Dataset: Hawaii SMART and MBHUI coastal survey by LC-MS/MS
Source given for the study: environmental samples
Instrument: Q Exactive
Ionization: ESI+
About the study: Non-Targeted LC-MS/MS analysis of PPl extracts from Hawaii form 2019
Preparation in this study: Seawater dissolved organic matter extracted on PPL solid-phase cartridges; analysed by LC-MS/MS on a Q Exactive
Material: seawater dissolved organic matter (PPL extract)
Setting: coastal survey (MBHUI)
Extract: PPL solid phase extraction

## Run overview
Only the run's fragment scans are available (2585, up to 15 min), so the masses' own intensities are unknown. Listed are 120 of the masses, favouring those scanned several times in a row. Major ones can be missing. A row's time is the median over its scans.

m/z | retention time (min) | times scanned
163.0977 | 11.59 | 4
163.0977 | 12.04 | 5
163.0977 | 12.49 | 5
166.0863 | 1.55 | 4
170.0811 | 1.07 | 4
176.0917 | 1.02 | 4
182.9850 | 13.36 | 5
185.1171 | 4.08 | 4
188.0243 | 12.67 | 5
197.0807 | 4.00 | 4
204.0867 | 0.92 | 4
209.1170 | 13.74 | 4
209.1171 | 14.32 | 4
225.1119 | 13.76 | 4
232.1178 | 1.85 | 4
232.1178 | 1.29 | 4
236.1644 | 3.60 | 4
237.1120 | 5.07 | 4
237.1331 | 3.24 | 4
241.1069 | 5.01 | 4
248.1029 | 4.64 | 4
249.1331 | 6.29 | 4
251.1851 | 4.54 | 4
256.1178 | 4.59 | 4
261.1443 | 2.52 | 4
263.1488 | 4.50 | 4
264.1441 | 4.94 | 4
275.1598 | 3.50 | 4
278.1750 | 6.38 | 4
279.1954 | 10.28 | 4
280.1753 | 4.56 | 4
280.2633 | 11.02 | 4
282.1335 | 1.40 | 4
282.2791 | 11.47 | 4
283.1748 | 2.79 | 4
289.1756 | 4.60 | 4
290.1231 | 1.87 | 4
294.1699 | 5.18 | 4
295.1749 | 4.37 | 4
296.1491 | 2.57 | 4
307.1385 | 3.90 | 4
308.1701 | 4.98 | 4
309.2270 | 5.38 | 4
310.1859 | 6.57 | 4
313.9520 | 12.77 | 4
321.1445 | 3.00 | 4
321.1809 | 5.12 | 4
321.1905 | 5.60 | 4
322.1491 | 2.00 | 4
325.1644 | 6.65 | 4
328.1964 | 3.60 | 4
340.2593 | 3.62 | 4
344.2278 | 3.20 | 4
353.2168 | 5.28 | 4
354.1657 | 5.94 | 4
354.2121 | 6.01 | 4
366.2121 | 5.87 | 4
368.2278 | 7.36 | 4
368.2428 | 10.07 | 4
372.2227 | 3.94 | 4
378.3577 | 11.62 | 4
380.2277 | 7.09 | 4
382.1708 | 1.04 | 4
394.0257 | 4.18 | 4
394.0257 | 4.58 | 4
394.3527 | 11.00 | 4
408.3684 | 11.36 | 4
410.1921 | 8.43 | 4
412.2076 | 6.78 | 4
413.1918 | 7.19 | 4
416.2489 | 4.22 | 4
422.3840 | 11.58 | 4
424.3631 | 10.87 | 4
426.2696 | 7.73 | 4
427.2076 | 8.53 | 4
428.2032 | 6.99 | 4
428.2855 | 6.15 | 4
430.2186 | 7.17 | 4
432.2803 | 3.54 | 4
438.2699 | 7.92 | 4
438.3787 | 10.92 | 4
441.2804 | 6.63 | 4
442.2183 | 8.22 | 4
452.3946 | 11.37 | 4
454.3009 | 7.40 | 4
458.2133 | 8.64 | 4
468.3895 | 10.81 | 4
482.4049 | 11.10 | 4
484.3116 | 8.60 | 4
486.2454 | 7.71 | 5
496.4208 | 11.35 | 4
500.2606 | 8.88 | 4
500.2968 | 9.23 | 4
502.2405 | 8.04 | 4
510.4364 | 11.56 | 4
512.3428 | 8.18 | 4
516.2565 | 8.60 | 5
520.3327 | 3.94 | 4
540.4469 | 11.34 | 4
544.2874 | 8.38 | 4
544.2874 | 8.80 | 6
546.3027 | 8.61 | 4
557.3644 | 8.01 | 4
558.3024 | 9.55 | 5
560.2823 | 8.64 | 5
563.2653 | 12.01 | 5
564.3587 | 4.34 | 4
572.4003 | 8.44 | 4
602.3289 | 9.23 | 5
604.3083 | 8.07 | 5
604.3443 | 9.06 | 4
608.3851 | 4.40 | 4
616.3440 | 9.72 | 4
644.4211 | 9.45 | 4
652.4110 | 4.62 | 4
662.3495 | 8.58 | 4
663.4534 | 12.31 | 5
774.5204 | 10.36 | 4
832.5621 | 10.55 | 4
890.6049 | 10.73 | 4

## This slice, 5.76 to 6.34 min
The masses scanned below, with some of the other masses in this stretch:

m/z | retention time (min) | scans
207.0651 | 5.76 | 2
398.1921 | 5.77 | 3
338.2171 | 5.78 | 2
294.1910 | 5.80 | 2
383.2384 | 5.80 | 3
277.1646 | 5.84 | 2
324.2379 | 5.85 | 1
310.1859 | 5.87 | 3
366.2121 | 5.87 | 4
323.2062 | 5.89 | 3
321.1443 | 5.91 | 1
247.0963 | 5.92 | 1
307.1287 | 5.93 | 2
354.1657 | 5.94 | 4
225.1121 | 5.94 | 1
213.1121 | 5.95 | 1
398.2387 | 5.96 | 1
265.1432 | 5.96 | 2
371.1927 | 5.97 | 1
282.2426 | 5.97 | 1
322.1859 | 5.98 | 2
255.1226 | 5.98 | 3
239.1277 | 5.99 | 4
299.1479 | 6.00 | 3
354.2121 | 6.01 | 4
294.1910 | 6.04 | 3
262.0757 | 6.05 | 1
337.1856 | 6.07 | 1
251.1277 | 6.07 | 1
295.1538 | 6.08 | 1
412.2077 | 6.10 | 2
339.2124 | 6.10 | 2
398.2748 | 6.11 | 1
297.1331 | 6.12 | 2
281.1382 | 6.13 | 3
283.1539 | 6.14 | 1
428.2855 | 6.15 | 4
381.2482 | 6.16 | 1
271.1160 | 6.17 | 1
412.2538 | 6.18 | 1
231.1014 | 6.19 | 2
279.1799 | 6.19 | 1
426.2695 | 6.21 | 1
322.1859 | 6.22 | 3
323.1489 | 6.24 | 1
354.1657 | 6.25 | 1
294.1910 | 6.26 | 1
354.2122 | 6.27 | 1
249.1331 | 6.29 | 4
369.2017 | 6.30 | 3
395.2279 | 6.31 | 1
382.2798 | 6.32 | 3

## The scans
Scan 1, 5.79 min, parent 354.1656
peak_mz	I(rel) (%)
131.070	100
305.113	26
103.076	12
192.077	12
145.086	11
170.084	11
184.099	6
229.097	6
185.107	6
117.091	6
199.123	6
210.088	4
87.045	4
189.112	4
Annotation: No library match. Ranked ion formulas (unconfirmed): C16H24N3O6+, score 0.36. Small ions: 145.086 C7H13O3+, 131.070 C6H11O3+, 117.091 C6H13O2+, 103.076 C5H11O2+.

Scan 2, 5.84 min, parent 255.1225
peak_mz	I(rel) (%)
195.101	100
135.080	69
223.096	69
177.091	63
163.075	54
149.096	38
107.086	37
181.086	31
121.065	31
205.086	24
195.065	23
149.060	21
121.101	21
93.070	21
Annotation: Likely formula C13H18O5 ([M+H]+, ion C13H19O5+).
Annotated peaks:
223.096 = C12H15O4+ (loss of CH4O)
205.086 = C12H13O3+
195.101 = C11H15O3+ (loss of C2H4O2)
195.065 = C10H11O4+ (loss of C3H8O)
181.086 = C10H13O3+ (loss of C3H6O2)
177.091 = C11H13O2+ (loss of C2H6O3)
163.075 = C10H11O2+ (loss of C3H8O3)
149.096 = C10H13O+ (loss of C3H6O4)
149.060 = C9H9O2+ (loss of C4H10O3)
135.080 = C9H11O+ (loss of C4H8O4)
121.101 = C9H13+ (loss of C4H6O5)
121.065 = C8H9O+ (loss of C5H10O4)
107.086 = C8H11+ (loss of C5H8O5)
93.070 = C7H9+ (loss of C6H10O5)

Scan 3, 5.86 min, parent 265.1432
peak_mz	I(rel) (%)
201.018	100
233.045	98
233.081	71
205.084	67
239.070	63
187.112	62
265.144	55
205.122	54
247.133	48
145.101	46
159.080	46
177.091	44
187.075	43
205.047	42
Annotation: Ion formula C15H21O4+; adduct and structure open.
Annotated peaks:
265.144 = precursor
247.133 = C15H19O3+ (loss of H2O)
187.112 = C13H15O+ (loss of C2H6O3)
187.075 = C12H11O2+
177.091 = C11H13O2+ (loss of C4H8O2)
159.080 = C11H11O+ (loss of C4H10O3)
145.101 = C11H13+ (loss of C4H8O4)

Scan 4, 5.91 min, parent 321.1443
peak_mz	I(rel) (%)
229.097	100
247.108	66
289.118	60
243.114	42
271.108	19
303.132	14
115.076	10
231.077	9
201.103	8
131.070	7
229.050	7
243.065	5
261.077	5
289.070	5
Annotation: Likely formula C16H20N2O5 ([M+H]+, ion C16H21N2O5+).
Annotated peaks:
289.118 = C15H17N2O4+ (loss of CH4O)
271.108 = C15H15N2O3+
261.077 = C14H13O5+ (loss of C2H8N2)
247.108 = C13H15N2O3+ (loss of C3H6O2)
243.114 = C14H15N2O2+ (loss of C2H6O3)
243.065 = C14H11O4+
231.077 = C12H11N2O3+ (loss of C4H10O2)
229.097 = C13H13N2O2+ (loss of C3H8O3)
229.050 = C13H9O4+
201.103 = C12H13N2O+ (loss of C4H8O4)
131.070 = C6H11O3+ (loss of C10H10N2O2)
115.076 = C6H11O2+

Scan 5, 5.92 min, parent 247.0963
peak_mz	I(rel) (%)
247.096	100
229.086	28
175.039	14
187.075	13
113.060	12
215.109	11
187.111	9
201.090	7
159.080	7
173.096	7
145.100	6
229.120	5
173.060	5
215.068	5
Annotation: Ion formula C14H15O4+; adduct and structure open.
Annotated peaks:
247.096 = precursor
175.039 = C10H7O3+ (loss of C4H8O)
173.096 = C12H13O+ (loss of C2H2O3)
173.060 = C11H9O2+ (loss of C3H6O2)
159.080 = C11H11O+ (loss of C3H4O3)
113.060 = C6H9O2+ (loss of C8H6O2)

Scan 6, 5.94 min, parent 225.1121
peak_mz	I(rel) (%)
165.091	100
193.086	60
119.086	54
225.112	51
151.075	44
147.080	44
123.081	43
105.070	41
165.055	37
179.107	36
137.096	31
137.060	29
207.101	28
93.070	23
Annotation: Likely formula C12H16O4 ([M+H]+, ion C12H17O4+).
Annotated peaks:
225.112 = precursor
207.101 = C12H15O3+ (loss of H2O)
193.086 = C11H13O3+ (loss of CH4O)
179.107 = C11H15O2+ (loss of CH2O2)
165.091 = C10H13O2+ (loss of C2H4O2)
165.055 = C9H9O3+ (loss of C3H8O)
151.075 = C9H11O2+ (loss of C3H6O2)
147.080 = C10H11O+ (loss of C2H6O3)
137.096 = C9H13O+ (loss of C3H4O3)
137.060 = C8H9O2+ (loss of C4H8O2)
123.081 = C8H11O+ (loss of C4H6O3)
119.086 = C9H11+ (loss of C3H6O4)
105.070 = C8H9+ (loss of C4H8O4)
93.070 = C7H9+ (loss of C5H8O4)

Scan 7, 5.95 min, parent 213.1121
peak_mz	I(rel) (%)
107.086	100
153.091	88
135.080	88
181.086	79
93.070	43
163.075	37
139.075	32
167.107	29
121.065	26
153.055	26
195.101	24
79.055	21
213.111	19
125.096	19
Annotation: Ion formula C11H17O4+; adduct and structure open.
Annotated peaks:
213.111 = precursor
195.101 = C11H15O3+ (loss of H2O)
181.086 = C10H13O3+ (loss of CH4O)
167.107 = C10H15O2+ (loss of CH2O2)
163.075 = C10H11O2+
153.091 = C9H13O2+ (loss of C2H4O2)
153.055 = C8H9O3+ (loss of C3H8O)
139.075 = C8H11O2+ (loss of C3H6O2)
135.080 = C9H11O+ (loss of C2H6O3)
125.096 = C8H13O+ (loss of C3H4O3)
121.065 = C8H9O+ (loss of C3H8O3)
107.086 = C8H11+ (loss of C3H6O4)
93.070 = C7H9+ (loss of C4H8O4)
79.055 = C6H7+ (loss of C5H10O4)

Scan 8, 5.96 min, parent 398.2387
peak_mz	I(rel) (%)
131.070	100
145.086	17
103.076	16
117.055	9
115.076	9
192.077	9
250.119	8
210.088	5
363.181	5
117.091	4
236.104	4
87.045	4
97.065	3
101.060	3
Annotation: Tentative composition C17H36NO9+.
Annotated peaks:
145.086 = C7H13O3+
131.070 = C6H11O3+
117.091 = C6H13O2+
117.055 = C5H9O3+
115.076 = C6H11O2+
103.076 = C5H11O2+
87.045 = C4H7O2+

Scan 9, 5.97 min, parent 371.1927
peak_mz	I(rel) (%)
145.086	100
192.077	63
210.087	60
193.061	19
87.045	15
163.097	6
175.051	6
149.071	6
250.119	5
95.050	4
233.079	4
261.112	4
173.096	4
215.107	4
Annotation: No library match. No formula scored well. Small ions: 149.071 C8H9N2O+, 145.086 C7H13O3+, 87.045 C4H7O2+.

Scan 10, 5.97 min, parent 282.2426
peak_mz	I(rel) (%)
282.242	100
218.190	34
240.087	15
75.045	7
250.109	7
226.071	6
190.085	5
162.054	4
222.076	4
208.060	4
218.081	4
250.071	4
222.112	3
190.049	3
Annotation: Ion formula C17H32NO2+; adduct and structure open.

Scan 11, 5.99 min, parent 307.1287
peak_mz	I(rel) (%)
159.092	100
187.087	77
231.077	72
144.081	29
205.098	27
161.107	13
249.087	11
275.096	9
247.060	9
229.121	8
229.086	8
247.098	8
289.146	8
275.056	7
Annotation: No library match. No formula scored well. Small ions: 161.107 C10H13N2+, 144.081 C10H10N+.

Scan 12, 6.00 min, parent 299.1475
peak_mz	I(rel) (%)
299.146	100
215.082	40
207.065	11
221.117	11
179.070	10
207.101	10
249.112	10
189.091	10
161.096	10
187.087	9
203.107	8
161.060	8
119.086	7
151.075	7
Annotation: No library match. No formula scored well. Neutral losses: C6H12O6 to 119.086. Small ions: 119.086 C9H11+.

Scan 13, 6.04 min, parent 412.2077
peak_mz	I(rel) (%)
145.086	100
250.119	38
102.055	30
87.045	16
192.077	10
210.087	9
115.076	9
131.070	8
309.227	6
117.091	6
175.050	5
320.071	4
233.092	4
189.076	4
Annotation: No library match. Ranked ion formulas (unconfirmed): C19H30N3O7+, score 0.49. Small ions: 145.086 C7H13O3+, 131.070 C6H11O3+, 117.091 C6H13O2+, 115.076 C6H11O2+, 102.055 C4H8NO2+, 87.045 C4H7O2+.

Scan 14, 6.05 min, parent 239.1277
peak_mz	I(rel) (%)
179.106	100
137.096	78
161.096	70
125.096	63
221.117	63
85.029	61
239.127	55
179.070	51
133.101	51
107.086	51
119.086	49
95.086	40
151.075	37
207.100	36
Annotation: Likely formula C13H18O4 ([M+H]+, ion C13H19O4+).
Annotated peaks:
239.127 = precursor
221.117 = C13H17O3+ (loss of H2O)
179.106 = C11H15O2+ (loss of C2H4O2)
179.070 = C10H11O3+ (loss of C3H8O)
161.096 = C11H13O+ (loss of C2H6O3)
151.075 = C9H11O2+ (loss of C4H8O2)
137.096 = C9H13O+ (loss of C4H6O3)
133.101 = C10H13+ (loss of C3H6O4)
125.096 = C8H13O+ (loss of C5H6O3)
119.086 = C9H11+ (loss of C4H8O4)
107.086 = C8H11+ (loss of C5H8O4)
95.086 = C7H11+ (loss of C6H8O4)
85.029 = C4H5O2+ (loss of C9H14O2)

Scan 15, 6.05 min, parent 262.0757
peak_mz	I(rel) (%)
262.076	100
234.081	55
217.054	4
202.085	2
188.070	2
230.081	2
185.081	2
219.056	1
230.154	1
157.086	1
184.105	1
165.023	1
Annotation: Tentative composition C11H12N5OS+.
Annotated peaks:
262.076 = precursor
234.081 = C10H12N5S+ (loss of CO)
217.054 = C10H9N4S+ (loss of CH3NO)

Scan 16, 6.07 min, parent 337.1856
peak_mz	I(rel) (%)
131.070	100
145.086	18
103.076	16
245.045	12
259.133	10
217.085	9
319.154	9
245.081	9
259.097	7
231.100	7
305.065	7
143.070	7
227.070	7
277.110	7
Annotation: Ion formula C15H29O8+; adduct and structure open. Another ion of the same compound would help confirm this.
Annotated peaks:
145.086 = C7H13O3+ (loss of C8H16O5)
143.070 = C7H11O3+ (loss of C8H18O5)
131.070 = C6H11O3+
103.076 = C5H11O2+

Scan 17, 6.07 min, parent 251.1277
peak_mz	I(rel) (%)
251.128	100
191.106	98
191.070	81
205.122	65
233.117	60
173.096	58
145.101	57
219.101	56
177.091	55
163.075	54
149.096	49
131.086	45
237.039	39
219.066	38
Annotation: Ion formula C14H19O4+; adduct and structure open.
Annotated peaks:
251.128 = precursor
233.117 = C14H17O3+ (loss of H2O)
205.122 = C13H17O2+ (loss of CH2O2)
191.106 = C12H15O2+ (loss of C2H4O2)
191.070 = C11H11O3+ (loss of C3H8O)
177.091 = C11H13O2+ (loss of C3H6O2)
173.096 = C12H13O+ (loss of C2H6O3)
163.075 = C10H11O2+ (loss of C4H8O2)
149.096 = C10H13O+ (loss of C4H6O3)
145.101 = C11H13+ (loss of C3H6O4)
131.086 = C10H11+ (loss of C4H8O4)

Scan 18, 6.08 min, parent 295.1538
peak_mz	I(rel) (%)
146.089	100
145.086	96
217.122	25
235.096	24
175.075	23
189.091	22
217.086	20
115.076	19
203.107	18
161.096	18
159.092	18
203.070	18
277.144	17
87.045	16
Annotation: Likely formula C16H22O5 ([M+H]+, ion C16H23O5+).
Annotated peaks:
277.144 = C16H21O4+ (loss of H2O)
217.086 = C13H13O3+
203.107 = C13H15O2+ (loss of C3H8O3)
189.091 = C12H13O2+ (loss of C4H10O3)
175.075 = C11H11O2+ (loss of C5H12O3)
161.096 = C11H13O+ (loss of C5H10O4)
145.086 = C7H13O3+ (loss of C9H10O2)
115.076 = C6H11O2+ (loss of C10H12O3)
87.045 = C4H7O2+

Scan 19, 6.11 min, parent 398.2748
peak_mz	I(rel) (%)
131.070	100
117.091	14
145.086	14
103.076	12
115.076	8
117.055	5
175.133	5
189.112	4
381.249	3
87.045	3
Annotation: Likely formula C18H36O8 ([M+NH4]+, ion C18H40NO8+).
Annotated peaks:
175.133 = C9H19O3+
145.086 = C7H13O3+
131.070 = C6H11O3+
117.091 = C6H13O2+
117.055 = C5H9O3+
115.076 = C6H11O2+
103.076 = C5H11O2+

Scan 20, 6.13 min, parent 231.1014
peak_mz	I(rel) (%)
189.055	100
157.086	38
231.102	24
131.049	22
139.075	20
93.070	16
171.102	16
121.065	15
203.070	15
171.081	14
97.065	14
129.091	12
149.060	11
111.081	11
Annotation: Ion formula C14H15O3+; adduct and structure open.
Annotated peaks:
231.102 = precursor
189.055 = C11H9O3+ (loss of C3H6)
171.081 = C12H11O+ (loss of C2H4O2)
149.060 = C9H9O2+ (loss of C5H6O)
139.075 = C8H11O2+ (loss of C6H4O)
131.049 = C9H7O+ (loss of C5H8O2)
121.065 = C8H9O+ (loss of C6H6O2)
111.081 = C7H11O+ (loss of C7H4O2)
97.065 = C6H9O+ (loss of C8H6O2)
93.070 = C7H9+ (loss of C7H6O3)

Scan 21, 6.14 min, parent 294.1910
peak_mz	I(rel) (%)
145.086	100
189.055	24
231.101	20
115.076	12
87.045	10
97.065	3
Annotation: Likely formula C13H24O6 ([M+NH4]+, ion C13H28NO6+). This scan alone may not settle the call.
Annotated peaks:
145.086 = C7H13O3+ (loss of C6H15NO3)
115.076 = C6H11O2+ (loss of C7H17NO4)
87.045 = C4H7O2+

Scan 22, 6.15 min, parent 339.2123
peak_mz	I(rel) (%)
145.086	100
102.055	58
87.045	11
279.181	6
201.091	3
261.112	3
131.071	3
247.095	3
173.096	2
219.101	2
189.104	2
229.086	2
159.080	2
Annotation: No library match. Ranked ion formulas (unconfirmed): C14H31N2O7+, score 0.83. Under C14H31N2O7+: assigned ions: 279.181 C13H27O6+, 145.086 C7H13O3+, 102.055 C4H8NO2+, 87.045 C4H7O2+.

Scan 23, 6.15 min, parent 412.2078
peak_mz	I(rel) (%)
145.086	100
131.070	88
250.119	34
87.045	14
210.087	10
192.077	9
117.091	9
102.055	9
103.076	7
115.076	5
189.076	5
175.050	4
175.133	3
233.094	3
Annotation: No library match. No formula scored well. Small ions: 145.086 C7H13O3+, 131.070 C6H11O3+, 117.091 C6H13O2+, 115.076 C6H11O2+, 103.076 C5H11O2+, 102.055 C4H8NO2+, 87.045 C4H7O2+.

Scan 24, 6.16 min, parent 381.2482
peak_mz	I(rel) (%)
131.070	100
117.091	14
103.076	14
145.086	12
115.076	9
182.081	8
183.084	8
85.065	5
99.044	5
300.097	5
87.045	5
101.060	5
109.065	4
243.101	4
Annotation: Comes out with scan 19, and the two masses fit one molecule, C18H36O8, as [M+NH4]+ there and [M+H]+ here. That would make the ion C18H37O8+.
Ranked candidates for C18H36O8 [M+H]+:
8% CC(O)COC(C)COC(C)COC(C)COC(C)COC(C)C(=O)O (in silico)
4% CC(O)COC(C)COC(C)COC(C)C(=O)OC(C)COC(C)CO
88% other
Annotated peaks:
145.086 = C7H13O3+
131.070 = C6H11O3+
117.091 = C6H13O2+
115.076 = C6H11O2+
109.065 = C7H9O+
103.076 = C5H11O2+
101.060 = C5H9O2+
99.044 = C5H7O2+
87.045 = C4H7O2+
85.065 = C5H9O+

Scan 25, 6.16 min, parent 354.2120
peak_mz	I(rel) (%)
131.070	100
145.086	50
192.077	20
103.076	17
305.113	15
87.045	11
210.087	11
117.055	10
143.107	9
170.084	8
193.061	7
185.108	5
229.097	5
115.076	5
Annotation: Likely formula C15H28O8 ([M+NH4]+, ion C15H32NO8+).
Annotated peaks:
145.086 = C7H13O3+
143.107 = C8H15O2+
131.070 = C6H11O3+
117.055 = C5H9O3+
115.076 = C6H11O2+
103.076 = C5H11O2+
87.045 = C4H7O2+

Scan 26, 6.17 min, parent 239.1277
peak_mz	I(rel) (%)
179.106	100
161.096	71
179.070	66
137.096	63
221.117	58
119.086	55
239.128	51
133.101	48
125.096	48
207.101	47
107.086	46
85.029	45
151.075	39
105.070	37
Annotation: Likely formula C13H18O4 ([M+H]+, ion C13H19O4+). This scan alone may not settle the call.
Annotated peaks:
239.128 = precursor
221.117 = C13H17O3+ (loss of H2O)
179.106 = C11H15O2+ (loss of C2H4O2)
179.070 = C10H11O3+ (loss of C3H8O)
161.096 = C11H13O+ (loss of C2H6O3)
151.075 = C9H11O2+ (loss of C4H8O2)
137.096 = C9H13O+ (loss of C4H6O3)
133.101 = C10H13+ (loss of C3H6O4)
125.096 = C8H13O+ (loss of C5H6O3)
119.086 = C9H11+ (loss of C4H8O4)
107.086 = C8H11+ (loss of C5H8O4)
105.070 = C8H9+ (loss of C5H10O4)
85.029 = C4H5O2+ (loss of C9H14O2)

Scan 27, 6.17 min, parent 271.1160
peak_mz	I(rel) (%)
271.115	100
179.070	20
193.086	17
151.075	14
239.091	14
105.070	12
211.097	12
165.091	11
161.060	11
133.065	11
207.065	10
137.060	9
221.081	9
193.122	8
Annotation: Tentative composition C11H20NaO6+. Another ion of the same compound would help confirm this.
Annotated peaks:
271.115 = precursor
211.097 = C11H15O4+
193.086 = C11H13O3+
179.070 = C10H11O3+
165.091 = C10H13O2+
161.060 = C10H9O2+
151.075 = C9H11O2+
137.060 = C8H9O2+
133.065 = C9H9O+
105.070 = C8H9+

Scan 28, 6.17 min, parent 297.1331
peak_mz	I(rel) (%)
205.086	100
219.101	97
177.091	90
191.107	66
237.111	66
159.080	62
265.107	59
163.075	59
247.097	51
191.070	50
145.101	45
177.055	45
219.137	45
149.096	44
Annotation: Likely formula C15H20O6 ([M+H]+, ion C15H21O6+).
Annotated peaks:
265.107 = C14H17O5+ (loss of CH4O)
247.097 = C14H15O4+
219.101 = C13H15O3+ (loss of C2H6O3)
205.086 = C12H13O3+ (loss of C3H8O3)
191.107 = C12H15O2+ (loss of C3H6O4)
191.070 = C11H11O3+ (loss of C4H10O3)
177.091 = C11H13O2+ (loss of C4H8O4)
177.055 = C10H9O3+ (loss of C5H12O3)
163.075 = C10H11O2+ (loss of C5H10O4)
159.080 = C11H11O+ (loss of C4H10O5)
149.096 = C10H13O+ (loss of C5H8O5)
145.101 = C11H13+ (loss of C4H8O6)

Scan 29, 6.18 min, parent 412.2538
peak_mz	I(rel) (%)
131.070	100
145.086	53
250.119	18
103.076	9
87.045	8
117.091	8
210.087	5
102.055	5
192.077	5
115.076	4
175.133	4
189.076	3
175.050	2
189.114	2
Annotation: Likely formula C18H34O9 ([M+NH4]+, ion C18H38NO9+). This scan alone may not settle the call.
Annotated peaks:
145.086 = C7H13O3+
131.070 = C6H11O3+
117.091 = C6H13O2+
115.076 = C6H11O2+
103.076 = C5H11O2+
87.045 = C4H7O2+

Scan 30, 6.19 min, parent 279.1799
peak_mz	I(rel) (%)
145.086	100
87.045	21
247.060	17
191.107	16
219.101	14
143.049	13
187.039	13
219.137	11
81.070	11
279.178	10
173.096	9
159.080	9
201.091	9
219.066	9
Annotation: Likely formula C13H26O6 ([M+H]+, ion C13H27O6+). This scan alone may not settle the call.
Annotated peaks:
279.178 = precursor
191.107 = C12H15O2+
145.086 = C7H13O3+ (loss of C6H14O3)
87.045 = C4H7O2+ (loss of C9H20O4)
81.070 = C6H9+

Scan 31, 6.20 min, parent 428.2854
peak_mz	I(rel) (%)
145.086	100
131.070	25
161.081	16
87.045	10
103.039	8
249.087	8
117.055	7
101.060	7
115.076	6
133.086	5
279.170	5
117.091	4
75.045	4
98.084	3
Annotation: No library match. Ranked ion formulas (unconfirmed): C19H42NO9+, score 0.79. The first would be C19H38O9 as [M+NH4]+. Under C19H42NO9+: assigned ions: 161.081 C7H13O4+, 145.086 C7H13O3+, 133.086 C6H13O3+, 131.070 C6H11O3+, 117.091 C6H13O2+, 117.055 C5H9O3+, 115.076 C6H11O2+, 103.039 C4H7O3+, 101.060 C5H9O2+, 87.045 C4H7O2+.

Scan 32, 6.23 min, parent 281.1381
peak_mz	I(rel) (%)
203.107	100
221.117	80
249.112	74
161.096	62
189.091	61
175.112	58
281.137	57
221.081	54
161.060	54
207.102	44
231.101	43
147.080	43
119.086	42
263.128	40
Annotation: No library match. No formula scored well. Neutral losses: H2O to 263.128, CH4O to 249.112, C2H4O2 to 221.117, C6H10O5 to 119.086. Small ions: 119.086 C9H11+.

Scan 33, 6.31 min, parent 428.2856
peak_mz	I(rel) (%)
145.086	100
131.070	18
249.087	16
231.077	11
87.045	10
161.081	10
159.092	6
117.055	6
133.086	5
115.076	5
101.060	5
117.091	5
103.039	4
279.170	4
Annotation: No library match. Ranked ion formulas (unconfirmed): C19H42NO9+, score 0.41. Small ions: 145.086 C7H13O3+, 133.086 C6H13O3+, 131.070 C6H11O3+, 117.055 C5H9O3+, 87.045 C4H7O2+.

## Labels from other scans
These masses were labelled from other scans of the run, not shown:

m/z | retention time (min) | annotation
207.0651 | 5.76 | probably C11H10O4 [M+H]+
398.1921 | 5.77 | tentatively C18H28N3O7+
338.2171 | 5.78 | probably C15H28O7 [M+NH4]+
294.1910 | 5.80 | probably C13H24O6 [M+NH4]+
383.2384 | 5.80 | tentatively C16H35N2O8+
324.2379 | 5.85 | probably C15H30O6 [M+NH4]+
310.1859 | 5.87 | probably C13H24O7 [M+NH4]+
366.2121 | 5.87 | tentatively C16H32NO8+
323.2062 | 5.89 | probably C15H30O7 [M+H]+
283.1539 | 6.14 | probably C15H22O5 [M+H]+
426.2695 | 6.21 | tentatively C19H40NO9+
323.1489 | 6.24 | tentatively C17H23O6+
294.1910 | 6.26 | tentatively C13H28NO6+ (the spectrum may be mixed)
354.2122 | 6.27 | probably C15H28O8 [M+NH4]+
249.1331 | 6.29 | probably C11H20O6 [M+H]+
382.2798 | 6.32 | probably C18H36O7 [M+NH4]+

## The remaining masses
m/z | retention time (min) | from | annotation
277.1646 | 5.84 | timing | probably [M+H]+ of the molecule that gives 294.1910 (C13H24O6)
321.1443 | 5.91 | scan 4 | probably C16H20N2O5 [M+H]+
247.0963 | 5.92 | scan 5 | C14H15O4+
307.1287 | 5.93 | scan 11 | unassigned
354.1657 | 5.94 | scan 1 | unassigned
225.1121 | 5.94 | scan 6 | probably C12H16O4 [M+H]+
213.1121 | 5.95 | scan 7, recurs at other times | C11H17O4+ (perhaps background, or a peak's tail)
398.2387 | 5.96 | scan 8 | tentatively C17H36NO9+
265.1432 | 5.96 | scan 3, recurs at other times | C15H21O4+ (perhaps background, or a peak's tail)
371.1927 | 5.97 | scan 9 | unassigned
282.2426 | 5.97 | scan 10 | probably C17H32NO2+
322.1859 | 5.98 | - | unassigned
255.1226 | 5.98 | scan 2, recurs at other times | probably C13H18O5 [M+H]+ (perhaps background, or a peak's tail)
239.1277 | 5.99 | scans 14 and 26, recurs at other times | probably C13H18O4 [M+H]+ (perhaps background, or a peak's tail)
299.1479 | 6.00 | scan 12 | unassigned
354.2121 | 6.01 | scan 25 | probably C15H28O8 [M+NH4]+
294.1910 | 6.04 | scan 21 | probably C13H24O6 [M+NH4]+
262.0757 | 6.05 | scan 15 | tentatively C11H12N5OS+
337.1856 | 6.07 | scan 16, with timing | probably [M+H]+ of the molecule that gives 354.2121 (C15H28O8)
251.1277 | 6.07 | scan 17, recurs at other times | C14H19O4+ (perhaps background, or a peak's tail)
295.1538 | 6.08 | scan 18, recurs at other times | probably C16H22O5 [M+H]+ (perhaps background, or a peak's tail)
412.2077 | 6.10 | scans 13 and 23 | unassigned
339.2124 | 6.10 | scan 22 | unassigned
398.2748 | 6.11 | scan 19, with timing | probably [M+NH4]+ of the molecule that gives 381.2482 (C18H36O8)
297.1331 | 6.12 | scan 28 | probably C15H20O6 [M+H]+
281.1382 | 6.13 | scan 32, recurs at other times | unassigned (perhaps background, or a peak's tail)
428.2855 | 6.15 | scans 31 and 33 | unassigned
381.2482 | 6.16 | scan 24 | probably C18H36O8 [M+H]+
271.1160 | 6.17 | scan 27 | tentatively C11H20NaO6+
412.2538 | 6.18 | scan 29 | probably C18H34O9 [M+NH4]+
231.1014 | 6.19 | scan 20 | C14H15O3+
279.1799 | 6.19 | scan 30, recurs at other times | probably C13H26O6 [M+H]+ (perhaps background, or a peak's tail)
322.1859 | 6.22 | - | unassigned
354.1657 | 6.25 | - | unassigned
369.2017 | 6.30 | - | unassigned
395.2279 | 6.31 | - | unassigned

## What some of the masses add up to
- At 5.80 min, 2 masses probably come from one molecule, C13H24O6: 294.1910 [M+NH4]+ and 277.1646 [M+H]+.
- At 6.01 min, 2 masses probably come from one molecule, C15H28O8: 354.2121 [M+NH4]+ and 337.1856 [M+H]+.
- At 6.16 min, 2 masses probably come from one molecule, C18H36O8: 381.2482 [M+H]+ and 398.2748 [M+NH4]+.